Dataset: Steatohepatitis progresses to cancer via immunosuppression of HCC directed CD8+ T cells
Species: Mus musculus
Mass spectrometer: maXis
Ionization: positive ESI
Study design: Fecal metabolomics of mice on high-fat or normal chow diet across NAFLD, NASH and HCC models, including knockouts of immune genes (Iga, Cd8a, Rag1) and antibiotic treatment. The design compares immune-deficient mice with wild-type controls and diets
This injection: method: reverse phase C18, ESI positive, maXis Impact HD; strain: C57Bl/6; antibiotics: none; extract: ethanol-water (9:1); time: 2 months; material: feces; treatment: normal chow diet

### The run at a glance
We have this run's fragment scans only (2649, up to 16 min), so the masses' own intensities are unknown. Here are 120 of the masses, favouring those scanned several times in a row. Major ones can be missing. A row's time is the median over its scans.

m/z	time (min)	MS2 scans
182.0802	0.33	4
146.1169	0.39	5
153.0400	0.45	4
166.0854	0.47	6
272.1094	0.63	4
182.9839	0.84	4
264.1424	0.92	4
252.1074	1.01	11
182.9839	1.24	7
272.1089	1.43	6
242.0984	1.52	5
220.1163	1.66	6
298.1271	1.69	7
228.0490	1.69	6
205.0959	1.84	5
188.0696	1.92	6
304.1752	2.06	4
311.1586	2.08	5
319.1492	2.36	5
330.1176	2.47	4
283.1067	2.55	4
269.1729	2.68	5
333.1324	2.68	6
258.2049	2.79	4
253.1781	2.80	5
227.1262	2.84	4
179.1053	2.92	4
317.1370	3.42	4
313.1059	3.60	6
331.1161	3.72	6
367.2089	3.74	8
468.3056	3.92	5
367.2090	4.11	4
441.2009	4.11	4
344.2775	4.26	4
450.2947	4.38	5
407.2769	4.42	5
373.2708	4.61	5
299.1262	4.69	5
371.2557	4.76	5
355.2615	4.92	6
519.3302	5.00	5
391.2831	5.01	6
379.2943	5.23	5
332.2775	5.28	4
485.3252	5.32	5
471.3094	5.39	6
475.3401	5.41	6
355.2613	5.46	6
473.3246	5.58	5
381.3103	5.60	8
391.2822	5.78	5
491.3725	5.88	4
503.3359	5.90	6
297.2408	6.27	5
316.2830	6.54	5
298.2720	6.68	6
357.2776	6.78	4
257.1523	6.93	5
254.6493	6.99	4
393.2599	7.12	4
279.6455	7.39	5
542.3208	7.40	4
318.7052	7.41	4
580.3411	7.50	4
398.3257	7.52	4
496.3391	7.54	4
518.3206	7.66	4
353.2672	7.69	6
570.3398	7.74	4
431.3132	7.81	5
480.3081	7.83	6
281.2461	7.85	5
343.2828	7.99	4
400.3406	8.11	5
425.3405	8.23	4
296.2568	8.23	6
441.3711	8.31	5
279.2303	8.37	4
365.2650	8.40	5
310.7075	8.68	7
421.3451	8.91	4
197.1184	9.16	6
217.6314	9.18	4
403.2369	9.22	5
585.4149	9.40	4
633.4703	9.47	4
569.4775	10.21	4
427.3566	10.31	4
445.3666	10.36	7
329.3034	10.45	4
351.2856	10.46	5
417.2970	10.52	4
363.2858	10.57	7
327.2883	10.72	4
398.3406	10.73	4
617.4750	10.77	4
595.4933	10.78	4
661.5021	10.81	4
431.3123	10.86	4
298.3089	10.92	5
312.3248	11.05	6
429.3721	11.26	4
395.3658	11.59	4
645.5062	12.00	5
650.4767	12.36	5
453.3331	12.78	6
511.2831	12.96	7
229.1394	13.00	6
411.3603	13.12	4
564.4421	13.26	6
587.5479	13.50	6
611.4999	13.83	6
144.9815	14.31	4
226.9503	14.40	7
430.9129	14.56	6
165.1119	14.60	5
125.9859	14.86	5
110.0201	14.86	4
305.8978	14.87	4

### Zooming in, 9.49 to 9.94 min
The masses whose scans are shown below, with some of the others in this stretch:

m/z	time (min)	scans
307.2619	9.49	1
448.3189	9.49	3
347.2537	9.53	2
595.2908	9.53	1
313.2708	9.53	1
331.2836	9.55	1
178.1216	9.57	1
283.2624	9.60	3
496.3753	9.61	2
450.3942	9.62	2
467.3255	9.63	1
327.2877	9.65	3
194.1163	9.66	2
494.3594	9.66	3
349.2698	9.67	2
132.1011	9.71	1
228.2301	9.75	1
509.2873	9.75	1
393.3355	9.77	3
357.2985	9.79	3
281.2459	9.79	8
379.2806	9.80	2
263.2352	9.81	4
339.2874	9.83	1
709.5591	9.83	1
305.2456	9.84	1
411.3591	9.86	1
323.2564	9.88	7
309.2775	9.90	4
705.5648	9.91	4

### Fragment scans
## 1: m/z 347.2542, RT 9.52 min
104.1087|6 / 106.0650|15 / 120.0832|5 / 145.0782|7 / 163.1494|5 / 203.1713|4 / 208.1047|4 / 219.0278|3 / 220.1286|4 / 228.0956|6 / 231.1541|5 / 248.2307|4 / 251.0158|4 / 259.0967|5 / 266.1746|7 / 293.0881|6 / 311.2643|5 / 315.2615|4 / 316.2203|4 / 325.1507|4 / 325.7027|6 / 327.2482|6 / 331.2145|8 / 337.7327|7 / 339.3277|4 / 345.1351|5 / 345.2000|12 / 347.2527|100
Ion formula probably C22H35O3+. A better scan would help confirm this.

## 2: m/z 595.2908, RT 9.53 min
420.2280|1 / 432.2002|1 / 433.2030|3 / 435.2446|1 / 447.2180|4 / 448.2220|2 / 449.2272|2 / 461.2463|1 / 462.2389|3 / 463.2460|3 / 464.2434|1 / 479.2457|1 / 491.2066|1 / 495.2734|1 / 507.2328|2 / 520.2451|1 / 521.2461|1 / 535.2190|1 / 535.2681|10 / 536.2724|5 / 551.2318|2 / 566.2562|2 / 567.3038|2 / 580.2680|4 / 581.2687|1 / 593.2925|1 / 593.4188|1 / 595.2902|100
Ion formula probably C35H39N4O5+. A better scan would help confirm this. Estimated probability 0.70.
Peak formulas, by exact mass:
  435.2446 = C30H31N2O+
  461.2463 = C33H33O2+
  479.2457 = C30H31N4O2+
  491.2066 = C30H27N4O3+
  495.2734 = C31H35N4O2+
  507.2328 = C31H31N4O3+ loss of C4H8O2
  520.2451 = C34H34NO4+ loss of CH5N3O
  535.2190 = C33H31N2O5+ loss of C2H8N2
  535.2681 = C33H35N4O3+ loss of C2H4O2
  595.2902 = precursor

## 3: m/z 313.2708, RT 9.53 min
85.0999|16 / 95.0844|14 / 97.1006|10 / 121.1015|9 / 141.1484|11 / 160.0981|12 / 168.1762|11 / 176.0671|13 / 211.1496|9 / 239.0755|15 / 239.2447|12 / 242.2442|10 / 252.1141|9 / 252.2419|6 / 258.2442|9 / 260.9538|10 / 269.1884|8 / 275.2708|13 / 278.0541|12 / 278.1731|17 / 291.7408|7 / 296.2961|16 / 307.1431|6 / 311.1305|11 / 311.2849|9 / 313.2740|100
Ion formula probably C19H37O3+. A better scan would help confirm this.

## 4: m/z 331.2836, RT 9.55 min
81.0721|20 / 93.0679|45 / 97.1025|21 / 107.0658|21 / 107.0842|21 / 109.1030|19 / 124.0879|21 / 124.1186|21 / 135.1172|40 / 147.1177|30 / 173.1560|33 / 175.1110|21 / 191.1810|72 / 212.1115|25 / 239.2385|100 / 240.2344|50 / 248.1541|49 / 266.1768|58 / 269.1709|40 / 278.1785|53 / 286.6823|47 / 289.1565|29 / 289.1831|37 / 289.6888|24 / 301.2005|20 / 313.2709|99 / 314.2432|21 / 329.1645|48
Ion formula probably C19H39O4+. Much of the strong signal is not assigned to this ion.

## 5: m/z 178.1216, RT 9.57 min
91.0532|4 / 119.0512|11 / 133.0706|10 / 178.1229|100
Ion formula probably C11H16NO+.

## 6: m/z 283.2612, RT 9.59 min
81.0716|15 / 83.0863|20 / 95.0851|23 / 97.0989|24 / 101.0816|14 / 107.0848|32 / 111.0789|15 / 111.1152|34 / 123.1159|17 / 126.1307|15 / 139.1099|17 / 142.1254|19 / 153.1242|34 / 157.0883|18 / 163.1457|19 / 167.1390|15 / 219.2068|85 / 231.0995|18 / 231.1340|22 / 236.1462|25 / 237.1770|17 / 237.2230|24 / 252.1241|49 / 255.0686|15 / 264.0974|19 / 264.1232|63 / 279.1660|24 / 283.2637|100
Ion formula probably C18H35O2+.

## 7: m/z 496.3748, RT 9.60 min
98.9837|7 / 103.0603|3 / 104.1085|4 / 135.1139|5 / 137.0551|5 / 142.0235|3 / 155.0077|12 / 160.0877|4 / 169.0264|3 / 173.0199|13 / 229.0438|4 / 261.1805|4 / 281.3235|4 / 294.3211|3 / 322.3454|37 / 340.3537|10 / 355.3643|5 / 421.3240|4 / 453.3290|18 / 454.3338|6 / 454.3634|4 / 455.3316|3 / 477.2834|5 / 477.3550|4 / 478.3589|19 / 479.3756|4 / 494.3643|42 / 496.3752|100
Ion formula probably C25H55NO6P+. A better scan would help confirm this. Estimated probability 0.78.
Peak formulas, by exact mass:
  98.9837 = H4O4P+
  173.0199 = C3H10O6P+
  322.3454 = C22H44N+
  340.3537 = C22H46NO+
  453.3290 = C23H50O6P+ loss of C2H5N
  454.3634 = C23H53NO5P+ loss of C2H2O
  478.3589 = C25H53NO5P+ loss of H2O
  496.3752 = precursor

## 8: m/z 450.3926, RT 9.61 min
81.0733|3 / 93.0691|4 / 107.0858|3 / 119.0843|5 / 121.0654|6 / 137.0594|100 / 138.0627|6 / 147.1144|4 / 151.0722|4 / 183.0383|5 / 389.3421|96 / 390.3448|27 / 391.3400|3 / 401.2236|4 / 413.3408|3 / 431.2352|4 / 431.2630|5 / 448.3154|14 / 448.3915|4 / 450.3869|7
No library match. Formula candidates: C28H52NO3+ 0.71. Top candidate: [M+H]+ of C28H51NO3. If C28H52NO3+: assigned product ions: 389.3421 C26H45O2+, 137.0594 C8H9O2+, 121.0654 C8H9O+, 119.0843 C9H11+.

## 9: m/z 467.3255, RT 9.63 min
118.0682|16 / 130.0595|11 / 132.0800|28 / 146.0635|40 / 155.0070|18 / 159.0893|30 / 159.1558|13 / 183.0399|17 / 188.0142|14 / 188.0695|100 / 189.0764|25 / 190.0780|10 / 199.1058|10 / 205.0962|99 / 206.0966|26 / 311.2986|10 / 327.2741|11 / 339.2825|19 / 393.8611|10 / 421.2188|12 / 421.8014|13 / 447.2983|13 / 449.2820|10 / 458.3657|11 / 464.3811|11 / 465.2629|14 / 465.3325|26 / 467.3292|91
Probably FA 18:2 amide of tryptophan, C29H42N2O3, as [M+H]+. Estimated probability 0.75.
Peak formulas, by exact mass:
  132.0800 = C9H10N+
  159.0893 = C10H11N2+
  188.0695 = C11H10NO2+
  199.1058 = C9H15N2O3+
  205.0962 = C11H13N2O2+
  467.3292 = precursor

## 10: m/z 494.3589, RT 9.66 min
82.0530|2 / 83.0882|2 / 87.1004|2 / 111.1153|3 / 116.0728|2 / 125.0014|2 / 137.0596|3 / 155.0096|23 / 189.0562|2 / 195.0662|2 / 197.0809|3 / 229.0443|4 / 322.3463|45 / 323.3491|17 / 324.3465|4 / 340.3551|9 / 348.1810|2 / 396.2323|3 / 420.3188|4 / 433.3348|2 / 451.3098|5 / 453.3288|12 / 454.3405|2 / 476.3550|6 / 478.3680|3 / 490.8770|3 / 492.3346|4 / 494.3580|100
Likely formula C25H52NO6P ([M+H]+, ion C25H53NO6P+). Estimated probability 0.91. Likely class: Glycerophospholipids.
Peak formulas, by exact mass:
  111.1153 = C8H15+
  137.0596 = C8H9O2+
  155.0096 = C3H8O5P+
  322.3463 = C22H44N+
  340.3551 = C22H46NO+
  420.3188 = C22H47NO4P+ loss of C3H6O2
  453.3288 = C23H50O6P+ loss of C2H3N
  494.3580 = precursor

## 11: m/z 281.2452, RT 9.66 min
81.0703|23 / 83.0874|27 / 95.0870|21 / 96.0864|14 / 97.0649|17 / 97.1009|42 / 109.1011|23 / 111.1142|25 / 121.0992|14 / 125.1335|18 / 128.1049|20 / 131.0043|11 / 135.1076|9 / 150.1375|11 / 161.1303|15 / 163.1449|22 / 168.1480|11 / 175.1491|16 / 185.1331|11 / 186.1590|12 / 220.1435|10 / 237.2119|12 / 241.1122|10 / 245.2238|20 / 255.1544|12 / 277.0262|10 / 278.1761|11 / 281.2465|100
Ion formula probably C18H33O2+.

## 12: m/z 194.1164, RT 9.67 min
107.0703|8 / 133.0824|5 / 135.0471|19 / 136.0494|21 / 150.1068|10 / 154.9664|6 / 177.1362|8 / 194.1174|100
Ion formula probably C11H16NO2+.

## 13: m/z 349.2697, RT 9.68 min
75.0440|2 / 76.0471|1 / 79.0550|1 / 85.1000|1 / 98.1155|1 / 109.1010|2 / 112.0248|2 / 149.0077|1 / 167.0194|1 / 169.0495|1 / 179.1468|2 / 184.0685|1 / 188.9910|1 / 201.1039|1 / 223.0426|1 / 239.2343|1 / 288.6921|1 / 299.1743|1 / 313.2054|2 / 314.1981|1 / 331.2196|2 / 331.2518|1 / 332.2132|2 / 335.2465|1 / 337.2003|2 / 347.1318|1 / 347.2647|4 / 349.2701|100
Ion formula probably C20H38NaO3+. Another ion of the same compound would help confirm this.

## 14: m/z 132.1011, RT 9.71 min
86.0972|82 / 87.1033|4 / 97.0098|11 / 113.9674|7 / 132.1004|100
[M+H]+ of C6H13NO2; a weak lead is Leucine, CC(C)CC(N)C(=O)O or something close to it. Estimated probability 0.59. Likely class: Carboxylic acids and derivatives.
Peak formulas, by exact mass:
  86.0972 = C5H12N+ loss of CH2O2
  132.1004 = precursor

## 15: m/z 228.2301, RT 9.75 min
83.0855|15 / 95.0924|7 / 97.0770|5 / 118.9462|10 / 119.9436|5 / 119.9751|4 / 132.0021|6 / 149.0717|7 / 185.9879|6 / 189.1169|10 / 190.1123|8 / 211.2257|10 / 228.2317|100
Ion formula probably C14H30NO+. A better scan would help confirm this.

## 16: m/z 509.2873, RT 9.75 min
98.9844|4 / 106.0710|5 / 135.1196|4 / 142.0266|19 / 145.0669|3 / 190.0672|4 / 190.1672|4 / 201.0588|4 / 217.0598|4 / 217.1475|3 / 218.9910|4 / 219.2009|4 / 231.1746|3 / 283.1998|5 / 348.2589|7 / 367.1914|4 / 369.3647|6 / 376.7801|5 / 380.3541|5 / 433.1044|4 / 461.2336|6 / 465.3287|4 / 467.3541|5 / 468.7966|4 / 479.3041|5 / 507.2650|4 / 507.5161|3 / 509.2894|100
Ion formula probably C29H42NaO6+. Another ion of the same compound would help confirm this.

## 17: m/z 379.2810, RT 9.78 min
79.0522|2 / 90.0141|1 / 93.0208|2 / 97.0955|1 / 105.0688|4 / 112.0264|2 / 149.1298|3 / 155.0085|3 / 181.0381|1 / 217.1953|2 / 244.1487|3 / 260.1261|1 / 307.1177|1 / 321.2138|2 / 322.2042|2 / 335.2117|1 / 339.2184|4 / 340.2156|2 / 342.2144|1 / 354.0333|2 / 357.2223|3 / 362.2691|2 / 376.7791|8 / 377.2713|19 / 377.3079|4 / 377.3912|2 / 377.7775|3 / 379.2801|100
Ion formula probably C21H40NaO4+. A better scan would help confirm this.

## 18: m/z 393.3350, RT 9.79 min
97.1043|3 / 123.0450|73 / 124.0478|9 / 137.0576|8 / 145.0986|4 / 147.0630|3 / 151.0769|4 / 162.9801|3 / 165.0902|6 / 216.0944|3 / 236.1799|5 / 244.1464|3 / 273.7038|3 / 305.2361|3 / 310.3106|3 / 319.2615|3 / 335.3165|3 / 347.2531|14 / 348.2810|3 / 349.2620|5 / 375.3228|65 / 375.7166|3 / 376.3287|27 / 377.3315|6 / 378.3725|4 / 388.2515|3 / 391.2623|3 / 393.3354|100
Ion formula probably C25H45O3+. A better scan would help confirm this. Estimated probability 0.80.
Peak formulas, by exact mass:
  137.0576 = C8H9O2+
  165.0902 = C10H13O2+
  319.2615 = C21H35O2+ loss of C4H10O
  375.3228 = C25H43O2+ loss of H2O
  393.3354 = precursor

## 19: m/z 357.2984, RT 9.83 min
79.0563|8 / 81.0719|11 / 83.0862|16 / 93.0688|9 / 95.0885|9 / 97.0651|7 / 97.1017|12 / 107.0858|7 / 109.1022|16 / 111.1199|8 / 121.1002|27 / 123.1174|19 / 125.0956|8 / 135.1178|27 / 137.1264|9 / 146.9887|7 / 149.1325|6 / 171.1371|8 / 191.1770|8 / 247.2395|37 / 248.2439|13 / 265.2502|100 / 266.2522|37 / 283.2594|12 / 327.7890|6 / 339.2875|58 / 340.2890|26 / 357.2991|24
Level 3: C21H40O4 | [M+H]+ | MG 18:1 or isomer. Belongs to monoacylglycerol.
Peak formulas, by exact mass:
  83.0862 = C6H11+
  93.0688 = C7H9+
  97.0651 = C6H9O+
  97.1017 = C7H13+
  107.0858 = C8H11+
  121.1002 = C9H13+
  123.1174 = C9H15+
  125.0956 = C8H13O+
  149.1325 = C11H17+
  171.1371 = C10H19O2+
  191.1770 = C14H23+
  247.2395 = C18H31+
  265.2502 = C18H33O+ loss of C3H8O3
  283.2594 = C18H35O2+ loss of C3H6O2
  339.2875 = C21H39O3+ loss of H2O
  357.2991 = precursor

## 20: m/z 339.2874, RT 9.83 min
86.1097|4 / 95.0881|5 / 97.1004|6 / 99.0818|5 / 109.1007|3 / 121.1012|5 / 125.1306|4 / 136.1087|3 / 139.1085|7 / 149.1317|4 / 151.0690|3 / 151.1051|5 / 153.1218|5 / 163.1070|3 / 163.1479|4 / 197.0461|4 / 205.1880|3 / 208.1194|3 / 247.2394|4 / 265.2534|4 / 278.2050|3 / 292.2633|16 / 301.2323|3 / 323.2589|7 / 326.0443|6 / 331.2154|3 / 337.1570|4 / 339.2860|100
Ion formula probably C21H39O3+.

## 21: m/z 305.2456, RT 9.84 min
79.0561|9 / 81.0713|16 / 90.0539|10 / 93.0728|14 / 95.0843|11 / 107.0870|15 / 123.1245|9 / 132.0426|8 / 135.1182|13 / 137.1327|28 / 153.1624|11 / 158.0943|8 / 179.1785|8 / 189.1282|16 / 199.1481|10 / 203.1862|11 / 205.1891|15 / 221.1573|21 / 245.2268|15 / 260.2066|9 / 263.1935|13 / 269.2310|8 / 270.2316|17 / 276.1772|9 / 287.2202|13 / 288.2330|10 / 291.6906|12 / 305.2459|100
Ion formula C20H33O2+; adduct and structure open.

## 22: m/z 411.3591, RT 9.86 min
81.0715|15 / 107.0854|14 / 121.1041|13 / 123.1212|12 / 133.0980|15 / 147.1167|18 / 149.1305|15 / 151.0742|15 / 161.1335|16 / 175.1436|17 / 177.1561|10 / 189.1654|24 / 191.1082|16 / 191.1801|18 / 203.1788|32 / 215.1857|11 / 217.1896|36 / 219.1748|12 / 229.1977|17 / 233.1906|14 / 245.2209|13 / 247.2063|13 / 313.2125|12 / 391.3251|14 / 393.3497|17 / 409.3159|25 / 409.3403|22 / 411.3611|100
Ion formula probably C29H47O+.

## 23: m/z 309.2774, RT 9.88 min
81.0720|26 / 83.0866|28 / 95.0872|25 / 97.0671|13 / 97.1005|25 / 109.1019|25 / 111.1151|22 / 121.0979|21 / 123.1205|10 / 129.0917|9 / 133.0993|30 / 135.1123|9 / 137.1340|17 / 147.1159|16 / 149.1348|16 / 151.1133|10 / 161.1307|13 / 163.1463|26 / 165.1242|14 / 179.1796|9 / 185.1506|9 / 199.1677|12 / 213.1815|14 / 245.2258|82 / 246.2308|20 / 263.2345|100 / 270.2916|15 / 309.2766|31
Likely formula C20H36O2 ([M+H]+, ion C20H37O2+). Estimated probability 0.83. Likely class: Fatty Acyls.
Peak formulas, by exact mass:
  83.0866 = C6H11+
  97.1005 = C7H13+
  109.1019 = C8H13+
  111.1151 = C8H15+
  129.0917 = C7H13O2+
  133.0993 = C10H13+
  147.1159 = C11H15+
  161.1307 = C12H17+
  163.1463 = C12H19+
  179.1796 = C13H23+
  199.1677 = C12H23O2+
  245.2258 = C18H29+
  263.2345 = C18H31O+ loss of C2H6O
  309.2766 = precursor

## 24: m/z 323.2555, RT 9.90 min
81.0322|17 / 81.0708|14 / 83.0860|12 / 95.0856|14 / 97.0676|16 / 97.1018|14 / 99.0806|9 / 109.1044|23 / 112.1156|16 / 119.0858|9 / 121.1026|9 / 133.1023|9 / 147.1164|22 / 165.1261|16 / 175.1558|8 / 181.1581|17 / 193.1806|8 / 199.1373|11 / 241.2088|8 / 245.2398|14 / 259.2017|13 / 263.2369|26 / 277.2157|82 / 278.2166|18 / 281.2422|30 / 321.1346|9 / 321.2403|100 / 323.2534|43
Ion formula probably C20H35O3+.

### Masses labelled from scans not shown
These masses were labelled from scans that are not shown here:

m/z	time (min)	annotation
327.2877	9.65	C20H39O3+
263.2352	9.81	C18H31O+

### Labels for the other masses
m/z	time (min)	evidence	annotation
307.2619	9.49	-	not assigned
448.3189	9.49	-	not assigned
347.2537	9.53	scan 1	tentatively C22H35O3+
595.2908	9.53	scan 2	tentatively C35H39N4O5+
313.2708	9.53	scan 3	tentatively C19H37O3+
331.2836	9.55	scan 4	tentatively C19H39O4+ (the spectrum may be mixed)
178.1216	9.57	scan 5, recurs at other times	tentatively C11H16NO+ (perhaps background, or a peak's tail)
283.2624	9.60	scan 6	tentatively C18H35O2+
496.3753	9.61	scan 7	tentatively C25H55NO6P+
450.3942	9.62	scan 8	not assigned
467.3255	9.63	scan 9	likely FA 18:2 amide of tryptophan, C29H42N2O3 [M+H]+
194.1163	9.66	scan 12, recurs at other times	tentatively C11H16NO2+ (perhaps background, or a peak's tail)
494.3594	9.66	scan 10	probably C25H52NO6P [M+H]+
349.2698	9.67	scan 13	tentatively C20H38NaO3+
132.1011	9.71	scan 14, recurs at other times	tentatively Leucine or an isomer, C6H13NO2 [M+H]+ (perhaps background, or a peak's tail)
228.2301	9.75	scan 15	tentatively C14H30NO+
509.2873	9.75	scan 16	tentatively C29H42NaO6+
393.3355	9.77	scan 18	tentatively C25H45O3+
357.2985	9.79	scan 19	tentatively MG 18:1 or an isomer, C21H40O4 [M+H]+
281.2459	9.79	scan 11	tentatively C18H33O2+
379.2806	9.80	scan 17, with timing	probably [M+Na]+ of the molecule that gives 357.2985 (tentatively MG 18:1 or an isomer)
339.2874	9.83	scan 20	tentatively C21H39O3+
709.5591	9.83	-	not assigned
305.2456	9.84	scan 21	probably C20H33O2+
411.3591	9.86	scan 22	tentatively C29H47O+
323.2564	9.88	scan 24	tentatively C20H35O3+
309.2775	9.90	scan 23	probably C20H36O2 [M+H]+
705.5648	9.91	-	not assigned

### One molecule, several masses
- At 9.79 min, 2 masses probably come from one molecule, tentatively MG 18:1 or an isomer (C21H40O4): 357.2985 [M+H]+ and 379.2806 [M+Na]+.